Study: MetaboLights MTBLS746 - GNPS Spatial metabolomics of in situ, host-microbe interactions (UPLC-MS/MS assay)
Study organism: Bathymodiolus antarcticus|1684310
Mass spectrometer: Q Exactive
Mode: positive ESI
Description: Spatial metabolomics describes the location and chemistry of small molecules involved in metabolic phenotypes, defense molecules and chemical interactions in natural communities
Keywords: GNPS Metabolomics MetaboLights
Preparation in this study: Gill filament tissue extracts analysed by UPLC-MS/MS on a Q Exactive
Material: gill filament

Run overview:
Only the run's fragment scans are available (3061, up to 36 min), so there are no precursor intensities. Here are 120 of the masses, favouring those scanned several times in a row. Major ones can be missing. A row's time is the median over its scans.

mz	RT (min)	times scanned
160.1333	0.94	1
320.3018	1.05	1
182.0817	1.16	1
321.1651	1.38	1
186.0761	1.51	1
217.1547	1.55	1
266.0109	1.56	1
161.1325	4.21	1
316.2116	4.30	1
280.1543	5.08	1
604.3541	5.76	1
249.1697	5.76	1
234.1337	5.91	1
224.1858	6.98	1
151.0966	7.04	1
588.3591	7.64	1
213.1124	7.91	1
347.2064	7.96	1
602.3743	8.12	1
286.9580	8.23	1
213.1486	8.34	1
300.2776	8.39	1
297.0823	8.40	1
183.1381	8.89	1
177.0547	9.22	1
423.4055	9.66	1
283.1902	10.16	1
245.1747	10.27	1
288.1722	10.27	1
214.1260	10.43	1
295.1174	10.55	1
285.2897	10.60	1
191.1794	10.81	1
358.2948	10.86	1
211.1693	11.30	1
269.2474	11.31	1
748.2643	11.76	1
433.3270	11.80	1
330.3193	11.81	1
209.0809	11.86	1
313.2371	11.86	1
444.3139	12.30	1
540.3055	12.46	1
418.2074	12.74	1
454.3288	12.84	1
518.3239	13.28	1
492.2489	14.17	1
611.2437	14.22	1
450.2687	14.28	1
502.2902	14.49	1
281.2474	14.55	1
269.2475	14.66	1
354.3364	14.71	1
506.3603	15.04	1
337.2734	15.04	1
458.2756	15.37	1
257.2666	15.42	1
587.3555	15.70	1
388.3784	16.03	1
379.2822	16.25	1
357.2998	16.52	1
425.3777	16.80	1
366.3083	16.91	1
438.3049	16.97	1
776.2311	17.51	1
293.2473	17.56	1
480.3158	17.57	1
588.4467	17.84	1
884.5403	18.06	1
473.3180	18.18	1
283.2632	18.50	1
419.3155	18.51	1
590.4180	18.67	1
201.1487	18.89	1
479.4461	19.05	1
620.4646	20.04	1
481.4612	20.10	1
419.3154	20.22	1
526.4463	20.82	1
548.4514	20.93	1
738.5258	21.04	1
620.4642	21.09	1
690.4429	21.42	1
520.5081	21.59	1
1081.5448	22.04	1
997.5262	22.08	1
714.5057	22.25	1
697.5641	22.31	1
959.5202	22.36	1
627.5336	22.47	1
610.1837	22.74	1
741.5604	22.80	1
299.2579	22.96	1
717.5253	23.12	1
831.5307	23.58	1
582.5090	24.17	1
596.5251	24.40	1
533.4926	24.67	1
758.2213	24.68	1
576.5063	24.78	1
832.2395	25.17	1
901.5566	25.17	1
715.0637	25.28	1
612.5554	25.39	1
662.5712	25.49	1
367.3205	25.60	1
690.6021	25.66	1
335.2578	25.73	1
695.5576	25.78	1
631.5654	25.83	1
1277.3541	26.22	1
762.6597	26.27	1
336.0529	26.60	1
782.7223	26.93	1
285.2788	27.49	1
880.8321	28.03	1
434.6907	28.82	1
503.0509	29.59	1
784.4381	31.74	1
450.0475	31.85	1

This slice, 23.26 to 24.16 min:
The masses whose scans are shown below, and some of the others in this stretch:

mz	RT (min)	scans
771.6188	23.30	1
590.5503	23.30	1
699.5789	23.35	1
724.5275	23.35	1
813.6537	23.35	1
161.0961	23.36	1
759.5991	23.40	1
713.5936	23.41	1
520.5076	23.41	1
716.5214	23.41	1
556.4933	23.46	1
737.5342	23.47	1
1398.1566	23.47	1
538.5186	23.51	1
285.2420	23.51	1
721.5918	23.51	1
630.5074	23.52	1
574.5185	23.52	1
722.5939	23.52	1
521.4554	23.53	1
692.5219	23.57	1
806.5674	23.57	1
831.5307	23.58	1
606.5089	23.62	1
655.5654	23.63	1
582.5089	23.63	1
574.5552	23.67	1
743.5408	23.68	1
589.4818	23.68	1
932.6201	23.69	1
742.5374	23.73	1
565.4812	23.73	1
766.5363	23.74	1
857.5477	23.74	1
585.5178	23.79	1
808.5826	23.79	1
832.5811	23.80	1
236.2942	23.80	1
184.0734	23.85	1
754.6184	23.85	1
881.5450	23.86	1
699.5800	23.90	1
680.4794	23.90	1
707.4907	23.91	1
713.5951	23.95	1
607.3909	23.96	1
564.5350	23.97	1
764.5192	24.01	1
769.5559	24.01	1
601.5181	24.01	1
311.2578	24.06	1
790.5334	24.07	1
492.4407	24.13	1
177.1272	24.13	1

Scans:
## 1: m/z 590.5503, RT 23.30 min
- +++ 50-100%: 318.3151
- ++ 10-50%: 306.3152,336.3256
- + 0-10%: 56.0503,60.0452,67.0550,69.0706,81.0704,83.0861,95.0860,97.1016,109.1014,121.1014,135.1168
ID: The ion is C38H72NO3+.

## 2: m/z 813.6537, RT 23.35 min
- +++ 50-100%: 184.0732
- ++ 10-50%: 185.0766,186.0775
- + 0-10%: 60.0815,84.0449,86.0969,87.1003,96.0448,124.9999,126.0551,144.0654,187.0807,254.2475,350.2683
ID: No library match. Formula: undetermined. Small ions: 144.0654 C6H10NO3+, 86.0969 C5H12N+.

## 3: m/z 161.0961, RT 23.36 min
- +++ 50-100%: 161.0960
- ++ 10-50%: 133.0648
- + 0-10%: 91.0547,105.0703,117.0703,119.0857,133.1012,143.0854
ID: The ion is C11H13O+. Confidence 1.00.
Fragment ions:
- 91.0547 C7H7+ (C4H6O lost)
- 105.0703 C8H9+ (C3H4O lost)
- 119.0857 C9H11+ (C2H2O lost)
- 133.0648 C9H9O+ (C2H4 lost)
- 133.1012 C10H13+ (CO lost)
- 143.0854 C11H11+ (H2O lost)
- 161.0960 C11H13O+ (precursor)

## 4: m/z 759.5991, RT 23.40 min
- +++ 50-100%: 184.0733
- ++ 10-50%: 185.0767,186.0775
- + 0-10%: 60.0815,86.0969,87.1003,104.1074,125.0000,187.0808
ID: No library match. Formula candidates: C42H84N2O7P+, score 0.26.

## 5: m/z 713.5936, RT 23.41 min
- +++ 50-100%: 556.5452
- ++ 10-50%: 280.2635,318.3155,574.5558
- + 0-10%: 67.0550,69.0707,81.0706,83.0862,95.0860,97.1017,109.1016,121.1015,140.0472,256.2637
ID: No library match. Formula: undetermined. Small ions: 95.0860 C7H11+, 83.0862 C6H11+, 81.0706 C6H9+.

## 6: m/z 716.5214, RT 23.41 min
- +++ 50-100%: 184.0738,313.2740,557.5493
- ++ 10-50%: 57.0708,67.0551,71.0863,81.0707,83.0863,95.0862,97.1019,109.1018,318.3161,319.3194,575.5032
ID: The ion is C39H75NO8P+. Confidence 0.99. Class: Glycerophospholipids.
Fragment ions:
- 57.0708 C4H9+
- 67.0551 C5H7+
- 71.0863 C5H11+
- 81.0707 C6H9+
- 83.0863 C6H11+
- 95.0862 C7H11+
- 97.1019 C7H13+
- 109.1018 C8H13+
- 184.0738 C5H15NO4P+
- 313.2740 C19H37O3+
- 318.3161 C22H40N+
- 575.5032 C37H67O4+ (C2H8NO4P lost)

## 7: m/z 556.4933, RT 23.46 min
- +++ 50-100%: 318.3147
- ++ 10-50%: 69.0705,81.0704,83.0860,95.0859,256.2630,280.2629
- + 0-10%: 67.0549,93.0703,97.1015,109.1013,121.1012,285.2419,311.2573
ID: Tentative composition C33H66NO5+. The call may need more than this one scan.

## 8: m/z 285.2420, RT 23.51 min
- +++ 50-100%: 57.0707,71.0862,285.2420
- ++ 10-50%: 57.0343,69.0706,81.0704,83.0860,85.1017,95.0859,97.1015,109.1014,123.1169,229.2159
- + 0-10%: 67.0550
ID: Ion C17H33O3+, likely [M+H-H2O]+ of C17H34O4; structure open. Confidence 0.86. Class: Glycerolipids.
Fragment ions:
- 57.0343 C3H5O+
- 57.0707 C4H9+
- 67.0550 C5H7+
- 69.0706 C5H9+
- 71.0862 C5H11+
- 81.0704 C6H9+
- 83.0860 C6H11+
- 85.1017 C6H13+
- 95.0859 C7H11+ (C10H22O3 lost)
- 97.1015 C7H13+ (C10H20O3 lost)
- 109.1014 C8H13+ (C9H20O3 lost)
- 123.1169 C9H15+ (C8H18O3 lost)
- 285.2420 C17H33O3+ (precursor)

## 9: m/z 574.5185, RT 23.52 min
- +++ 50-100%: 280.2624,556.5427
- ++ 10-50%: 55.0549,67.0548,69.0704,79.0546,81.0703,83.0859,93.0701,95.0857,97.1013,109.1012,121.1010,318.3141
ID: Tentative composition C35H69NNaO3+. This ion alone may not settle the call. Confidence 0.51.
Fragment ions:
- 55.0549 C4H7+
- 67.0548 C5H7+
- 69.0704 C5H9+
- 79.0546 C6H7+
- 81.0703 C6H9+
- 83.0859 C6H11+
- 93.0701 C7H9+
- 95.0857 C7H11+
- 97.1013 C7H13+
- 109.1012 C8H13+
- 121.1010 C9H13+
- 280.2624 C16H35NNaO+
- 318.3141 C20H41NNa+

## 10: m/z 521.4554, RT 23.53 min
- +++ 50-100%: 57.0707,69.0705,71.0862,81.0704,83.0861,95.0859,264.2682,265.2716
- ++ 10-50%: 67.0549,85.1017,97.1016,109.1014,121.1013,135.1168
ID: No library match. Formula: undetermined. Small ions: 135.1168 C10H15+, 121.1013 C9H13+, 109.1014 C8H13+, 97.1016 C7H13+, 95.0859 C7H11+, 85.1017 C6H13+, 83.0861 C6H11+, 81.0704 C6H9+, 71.0862 C5H11+, 69.0705 C5H9+, 67.0549 C5H7+.

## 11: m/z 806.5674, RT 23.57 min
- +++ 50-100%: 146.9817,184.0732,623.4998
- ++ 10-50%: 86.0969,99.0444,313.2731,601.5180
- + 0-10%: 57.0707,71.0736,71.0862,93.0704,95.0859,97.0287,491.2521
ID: Ion C44H82NNaO8P+, likely [M+Na]+ of C44H82NO8P; structure open. Confidence 0.80. Class: Glycerophospholipids.
Fragment ions:
- 57.0707 C4H9+
- 86.0969 C5H12N+
- 95.0859 C7H11+
- 97.0287 C5H5O2+
- 99.0444 C5H7O2+
- 146.9817 C2H5NaO4P+
- 601.5180 C37H70NaO4+

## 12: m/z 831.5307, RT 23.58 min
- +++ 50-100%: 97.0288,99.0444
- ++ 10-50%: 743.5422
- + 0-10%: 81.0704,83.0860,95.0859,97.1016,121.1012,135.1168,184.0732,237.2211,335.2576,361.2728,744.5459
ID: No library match. Formula: undetermined. Small ions: 99.0444 C5H7O2+, 97.0288 C5H5O2+, 95.0859 C7H11+, 81.0704 C6H9+.

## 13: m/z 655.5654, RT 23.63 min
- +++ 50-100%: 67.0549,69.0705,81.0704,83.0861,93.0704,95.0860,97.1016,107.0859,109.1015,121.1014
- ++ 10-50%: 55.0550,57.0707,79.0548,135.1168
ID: Tentative composition C43H75O4+.
Fragment ions:
- 55.0550 C4H7+
- 57.0707 C4H9+
- 67.0549 C5H7+
- 69.0705 C5H9+
- 79.0548 C6H7+
- 81.0704 C6H9+
- 83.0861 C6H11+
- 93.0704 C7H9+
- 95.0860 C7H11+
- 97.1016 C7H13+
- 107.0859 C8H11+
- 109.1015 C8H13+
- 121.1014 C9H13+
- 135.1168 C10H15+

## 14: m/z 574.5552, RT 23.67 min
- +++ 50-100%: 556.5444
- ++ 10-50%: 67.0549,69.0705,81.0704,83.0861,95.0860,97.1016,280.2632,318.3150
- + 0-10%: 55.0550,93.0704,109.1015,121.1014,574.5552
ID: Tentative composition C38H72NO2+.

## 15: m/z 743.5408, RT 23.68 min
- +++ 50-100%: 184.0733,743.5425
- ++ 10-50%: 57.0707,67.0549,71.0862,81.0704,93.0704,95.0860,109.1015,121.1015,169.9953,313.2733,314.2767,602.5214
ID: The ion is C41H77NO8P+. Confidence 0.97. Class: Glycerophospholipids. What was isolated is the M+1 isotope of that ion.

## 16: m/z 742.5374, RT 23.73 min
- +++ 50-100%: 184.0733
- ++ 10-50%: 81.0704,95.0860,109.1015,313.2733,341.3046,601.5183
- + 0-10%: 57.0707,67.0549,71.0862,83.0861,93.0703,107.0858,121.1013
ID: The ion is C41H77NO8P+. Confidence 0.91. Class: Glycerophospholipids. This scan alone may not settle the call.
Fragment ions:
- 57.0707 C4H9+
- 67.0549 C5H7+
- 71.0862 C5H11+
- 81.0704 C6H9+
- 83.0861 C6H11+
- 93.0703 C7H9+
- 95.0860 C7H11+
- 107.0858 C8H11+
- 109.1015 C8H13+
- 121.1013 C9H13+
- 184.0733 C5H15NO4P+

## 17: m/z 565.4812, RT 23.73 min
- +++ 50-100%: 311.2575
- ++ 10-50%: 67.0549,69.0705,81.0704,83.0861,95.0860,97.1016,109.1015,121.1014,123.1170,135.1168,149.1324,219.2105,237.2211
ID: The ion is C35H65O5+. Confidence 0.97. Class: Glycerolipids.
Fragment ions:
- 67.0549 C5H7+
- 69.0705 C5H9+
- 81.0704 C6H9+
- 83.0861 C6H11+
- 95.0860 C7H11+
- 97.1016 C7H13+
- 109.1015 C8H13+
- 121.1014 C9H13+
- 123.1170 C9H15+
- 135.1168 C10H15+
- 149.1324 C11H17+
- 219.2105 C16H27+
- 237.2211 C16H29O+

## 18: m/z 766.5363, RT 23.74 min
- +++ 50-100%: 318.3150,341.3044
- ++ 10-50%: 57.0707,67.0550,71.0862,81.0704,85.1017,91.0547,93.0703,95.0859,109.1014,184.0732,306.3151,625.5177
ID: The ion is C43H77NO8P+. Confidence 1.00. Class: Glycerophospholipids.
Fragment ions:
- 57.0707 C4H9+
- 67.0550 C5H7+
- 71.0862 C5H11+
- 81.0704 C6H9+
- 85.1017 C6H13+
- 91.0547 C7H7+
- 93.0703 C7H9+
- 95.0859 C7H11+
- 109.1014 C8H13+
- 184.0732 C5H15NO4P+

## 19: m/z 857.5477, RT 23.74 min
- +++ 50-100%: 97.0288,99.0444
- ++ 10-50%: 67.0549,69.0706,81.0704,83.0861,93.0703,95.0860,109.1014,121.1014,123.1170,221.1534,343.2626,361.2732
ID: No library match. Formula: undetermined. Small ions: 123.1170 C9H15+, 121.1014 C9H13+, 109.1014 C8H13+, 99.0444 C5H7O2+, 97.0288 C5H5O2+, 95.0860 C7H11+, 93.0703 C7H9+, 83.0861 C6H11+, 81.0704 C6H9+, 69.0706 C5H9+, 67.0549 C5H7+.

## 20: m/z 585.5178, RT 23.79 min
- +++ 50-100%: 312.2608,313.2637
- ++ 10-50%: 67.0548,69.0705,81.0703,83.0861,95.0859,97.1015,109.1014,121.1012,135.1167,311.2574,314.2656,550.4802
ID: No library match. Formula: undetermined. Small ions: 135.1167 C10H15+, 121.1012 C9H13+, 109.1014 C8H13+, 97.1015 C7H13+, 95.0859 C7H11+, 83.0861 C6H11+, 81.0703 C6H9+, 69.0705 C5H9+, 67.0548 C5H7+.

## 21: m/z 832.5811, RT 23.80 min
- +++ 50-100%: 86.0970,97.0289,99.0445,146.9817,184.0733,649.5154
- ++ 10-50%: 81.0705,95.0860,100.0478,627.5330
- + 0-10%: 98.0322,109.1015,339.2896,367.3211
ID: Tentative composition C46H84NNaO8P+. Confidence 0.58. Class: Glycerophospholipids.
Fragment ions:
- 81.0705 C6H9+
- 86.0970 C5H12N+
- 95.0860 C7H11+
- 97.0289 C5H5O2+
- 99.0445 C5H7O2+
- 109.1015 C8H13+
- 146.9817 C2H5NaO4P+
- 339.2896 C21H39O3+
- 367.3211 C23H43O3+
- 627.5330 C39H72NaO4+

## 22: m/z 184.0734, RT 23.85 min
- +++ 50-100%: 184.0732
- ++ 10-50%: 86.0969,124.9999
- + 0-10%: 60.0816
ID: The ion is C5H15NO4P+. Confidence 1.00.
Fragment ions:
- 60.0816 C3H10N+ (C2H5O4P lost)
- 86.0969 C5H12N+ (H3PO4 lost)
- 124.9999 C2H6O4P+ (C3H9N lost)
- 184.0732 C5H15NO4P+ (precursor)
Structure candidates for C5H14NO4P [M]+, most likely first:
- Phosphocholine, C[N+](C)(C)CCOP(=O)([O-])O 0.49
- none of these 0.51

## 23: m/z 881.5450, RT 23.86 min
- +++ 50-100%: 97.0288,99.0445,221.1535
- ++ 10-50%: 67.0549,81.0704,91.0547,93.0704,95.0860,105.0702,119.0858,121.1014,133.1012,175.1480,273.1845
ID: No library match. Formula: undetermined. Small ions: 133.1012 C10H13+, 121.1014 C9H13+, 119.0858 C9H11+, 105.0702 C8H9+, 99.0445 C5H7O2+, 97.0288 C5H5O2+, 95.0860 C7H11+, 93.0704 C7H9+, 91.0547 C7H7+, 81.0704 C6H9+, 67.0549 C5H7+. Commonly read as 91.0547 (benzyl or tropylium), though other structures fit.

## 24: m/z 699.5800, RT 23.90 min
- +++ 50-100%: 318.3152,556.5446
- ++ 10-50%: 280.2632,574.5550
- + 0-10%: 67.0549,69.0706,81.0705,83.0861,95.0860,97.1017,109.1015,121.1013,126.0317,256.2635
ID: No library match. Formula: undetermined. Small ions: 97.1017 C7H13+, 95.0860 C7H11+, 83.0861 C6H11+.

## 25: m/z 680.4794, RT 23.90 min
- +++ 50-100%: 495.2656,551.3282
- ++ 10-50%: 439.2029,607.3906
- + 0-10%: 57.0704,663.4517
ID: Tentatively Tris(2,4-di-tert-butylphenyl)phosphate, CC(C)(C)c1ccc(OP(=O)(Oc2ccc(C(C)(C)C)cc2C(C)(C)C)Oc2ccc(C(C)(C)C)cc2C(C)(C)C)c(C(C)(C)C)c1 or a related isomer (C42H63O4P, [M+NH4]+). Confidence 0.64. Class: Organic phosphoric acids and derivatives.
Fragment ions:
- 439.2029 C26H32O4P+
- 495.2656 C30H40O4P+ (C12H27N lost)
- 551.3282 C34H48O4P+ (C8H19N lost)
Structure candidates for C42H63O4P [M+NH4]+, most likely first:
- Tris(2,4-di-tert-butylphenyl)phosphate, CC(C)(C)c1ccc(OP(=O)(Oc2ccc(C(C)(C)C)cc2C(C)(C)C)Oc2ccc(C(C)(C)C)cc2C(C)(C)C)c(C(C)(C)C)c1 0.32
- none of these 0.68

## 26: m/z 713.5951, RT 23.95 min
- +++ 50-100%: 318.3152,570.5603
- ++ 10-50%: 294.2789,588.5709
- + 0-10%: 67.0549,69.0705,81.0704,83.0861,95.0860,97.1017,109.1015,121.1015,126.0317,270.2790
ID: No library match. Formula: undetermined. Small ions: 95.0860 C7H11+, 81.0704 C6H9+.

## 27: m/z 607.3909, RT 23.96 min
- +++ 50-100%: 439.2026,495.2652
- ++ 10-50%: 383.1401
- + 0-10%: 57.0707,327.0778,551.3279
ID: Ion C38H56O4P+, likely [M+H]+ of C38H55O4P; structure open.

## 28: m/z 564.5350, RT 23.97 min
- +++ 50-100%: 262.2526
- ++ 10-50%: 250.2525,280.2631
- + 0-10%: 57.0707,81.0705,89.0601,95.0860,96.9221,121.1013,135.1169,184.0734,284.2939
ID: The ion is C36H70NO3+.

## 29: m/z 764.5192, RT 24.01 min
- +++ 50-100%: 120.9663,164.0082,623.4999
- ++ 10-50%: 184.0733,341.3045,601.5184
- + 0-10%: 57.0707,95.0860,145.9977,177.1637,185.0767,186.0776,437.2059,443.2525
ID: The ion is C41H76NNaO8P+.

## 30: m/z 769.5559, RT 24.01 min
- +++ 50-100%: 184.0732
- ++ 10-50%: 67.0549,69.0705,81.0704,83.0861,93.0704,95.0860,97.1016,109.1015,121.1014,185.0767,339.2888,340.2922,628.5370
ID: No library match. Formula: undetermined. Precursor loses C2H8NO4P to 628.5370. Small ions: 121.1014 C9H13+, 109.1015 C8H13+, 97.1016 C7H13+, 95.0860 C7H11+, 93.0704 C7H9+, 83.0861 C6H11+, 81.0704 C6H9+, 69.0705 C5H9+, 67.0549 C5H7+.

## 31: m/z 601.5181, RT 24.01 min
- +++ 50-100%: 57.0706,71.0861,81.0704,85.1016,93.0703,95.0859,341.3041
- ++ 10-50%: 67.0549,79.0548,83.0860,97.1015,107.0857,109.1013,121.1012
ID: Tentative composition C39H69O4+.
Fragment ions:
- 57.0706 C4H9+
- 67.0549 C5H7+
- 71.0861 C5H11+
- 79.0548 C6H7+
- 81.0704 C6H9+
- 83.0860 C6H11+
- 85.1016 C6H13+
- 93.0703 C7H9+
- 95.0859 C7H11+
- 97.1015 C7H13+
- 107.0857 C8H11+
- 109.1013 C8H13+
- 121.1012 C9H13+

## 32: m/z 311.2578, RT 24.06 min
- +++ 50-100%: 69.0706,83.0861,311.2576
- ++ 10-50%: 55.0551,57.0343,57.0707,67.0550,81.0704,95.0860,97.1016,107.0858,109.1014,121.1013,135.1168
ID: Ion C19H35O3+, likely [M+H-H2O]+ of C19H36O4; structure open. Confidence 0.89. Class: Glycerolipids.
Fragment ions:
- 55.0551 C4H7+
- 57.0343 C3H5O+
- 57.0707 C4H9+
- 67.0550 C5H7+
- 69.0706 C5H9+
- 81.0704 C6H9+
- 83.0861 C6H11+
- 95.0860 C7H11+
- 97.1016 C7H13+
- 107.0858 C8H11+
- 109.1014 C8H13+
- 121.1013 C9H13+ (C10H22O3 lost)
- 135.1168 C10H15+ (C9H20O3 lost)
- 311.2576 C19H35O3+ (precursor)

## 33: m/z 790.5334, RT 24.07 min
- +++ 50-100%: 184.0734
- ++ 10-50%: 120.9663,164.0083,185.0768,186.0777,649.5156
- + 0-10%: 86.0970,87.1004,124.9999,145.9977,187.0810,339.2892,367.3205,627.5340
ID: Tentative composition C43H78NNaO8P+. Confidence 0.30.
Fragment ions:
- 86.0970 C5H12N+
- 164.0083 C2H8NNaO4P+
- 627.5340 C39H72NaO4+ (C4H6NO4P lost)

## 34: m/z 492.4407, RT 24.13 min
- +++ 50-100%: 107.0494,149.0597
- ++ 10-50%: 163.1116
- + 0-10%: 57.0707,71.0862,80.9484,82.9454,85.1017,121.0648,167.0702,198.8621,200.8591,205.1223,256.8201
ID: Tentatively octadecyl 3-(3-tert-butyl-4-hydroxyphenyl)propanoate, CCCCCCCCCCCCCCCCCCOC(=O)CCc1ccc(O)c(C(C)(C)C)c1 or a related isomer (C31H54O3, [M+NH4]+). Confidence 0.69. Class: Fatty Acyls.
Fragment ions:
- 57.0707 C4H9+
- 71.0862 C5H11+
- 85.1017 C6H13+
- 107.0494 C7H7O+
- 149.0597 C9H9O2+
- 163.1116 C11H15O+
- 167.0702 C9H11O3+

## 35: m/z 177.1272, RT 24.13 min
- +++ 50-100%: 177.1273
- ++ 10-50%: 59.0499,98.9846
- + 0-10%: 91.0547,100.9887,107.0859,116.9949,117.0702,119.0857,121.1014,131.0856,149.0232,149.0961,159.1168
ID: The ion is C12H17O+.

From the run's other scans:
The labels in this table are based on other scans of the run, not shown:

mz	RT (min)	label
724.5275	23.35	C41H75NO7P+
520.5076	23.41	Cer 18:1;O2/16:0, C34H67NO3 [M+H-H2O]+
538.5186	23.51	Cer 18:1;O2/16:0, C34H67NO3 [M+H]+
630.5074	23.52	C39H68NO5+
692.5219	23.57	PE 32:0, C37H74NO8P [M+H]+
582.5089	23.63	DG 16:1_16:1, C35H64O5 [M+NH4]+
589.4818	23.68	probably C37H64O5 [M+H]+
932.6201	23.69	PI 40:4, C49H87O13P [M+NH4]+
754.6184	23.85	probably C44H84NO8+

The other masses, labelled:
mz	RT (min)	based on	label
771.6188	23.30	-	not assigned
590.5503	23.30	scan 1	probably C38H72NO3+
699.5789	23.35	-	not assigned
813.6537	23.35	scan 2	not assigned
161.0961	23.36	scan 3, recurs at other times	C11H13O+ (perhaps background, or a peak's tail)
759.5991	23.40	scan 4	not assigned
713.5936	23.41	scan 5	not assigned
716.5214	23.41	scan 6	C39H75NO8P+
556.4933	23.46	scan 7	tentatively C33H66NO5+
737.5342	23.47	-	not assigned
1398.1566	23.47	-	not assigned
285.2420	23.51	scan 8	probably C17H34O4 [M+H-H2O]+
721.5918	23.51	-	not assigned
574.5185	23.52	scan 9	tentatively C35H69NNaO3+
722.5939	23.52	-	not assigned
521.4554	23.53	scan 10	not assigned
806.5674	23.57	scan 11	probably C44H82NO8P [M+Na]+
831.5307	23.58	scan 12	not assigned
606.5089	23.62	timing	probably [M+NH4]+ of the molecule that gives 589.4818 (C37H64O5)
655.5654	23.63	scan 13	tentatively C43H75O4+
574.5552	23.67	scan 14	tentatively C38H72NO2+
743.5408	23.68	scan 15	perhaps an isotope peak of C41H77NO8P+
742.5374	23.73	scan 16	probably C41H77NO8P+
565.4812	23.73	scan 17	C35H65O5+
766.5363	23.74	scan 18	C43H77NO8P+
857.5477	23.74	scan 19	not assigned
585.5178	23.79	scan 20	not assigned
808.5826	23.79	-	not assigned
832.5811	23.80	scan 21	tentatively C46H84NNaO8P+
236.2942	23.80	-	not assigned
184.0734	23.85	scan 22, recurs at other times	C5H15NO4P+ (perhaps background, or a peak's tail)
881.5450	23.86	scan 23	not assigned
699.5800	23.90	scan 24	not assigned
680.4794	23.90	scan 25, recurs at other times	tentatively Tris(2,4-di-tert-butylphenyl)phosphate or an isomer, C42H63O4P [M+NH4]+, usually a lab contaminant (perhaps background, or a peak's tail)
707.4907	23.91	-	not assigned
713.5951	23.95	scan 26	not assigned
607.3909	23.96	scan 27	probably C38H55O4P [M+H]+
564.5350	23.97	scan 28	probably C36H70NO3+
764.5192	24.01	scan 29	probably C41H76NNaO8P+
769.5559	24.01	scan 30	not assigned
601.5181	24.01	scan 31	tentatively C39H69O4+
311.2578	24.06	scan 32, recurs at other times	probably C19H36O4 [M+H-H2O]+ (perhaps background, or a peak's tail)
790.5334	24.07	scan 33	tentatively C43H78NNaO8P+
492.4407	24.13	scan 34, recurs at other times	tentatively octadecyl 3-(3-tert-butyl-4-hydroxyphenyl)propanoate or an isomer, C31H54O3 [M+NH4]+, usually a lab contaminant (perhaps background, or a peak's tail)
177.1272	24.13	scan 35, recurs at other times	probably C12H17O+ (perhaps background, or a peak's tail)

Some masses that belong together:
- At 23.68 min, 2 masses probably come from one molecule, C37H64O5: 589.4818 [M+H]+ and 606.5089 [M+NH4]+.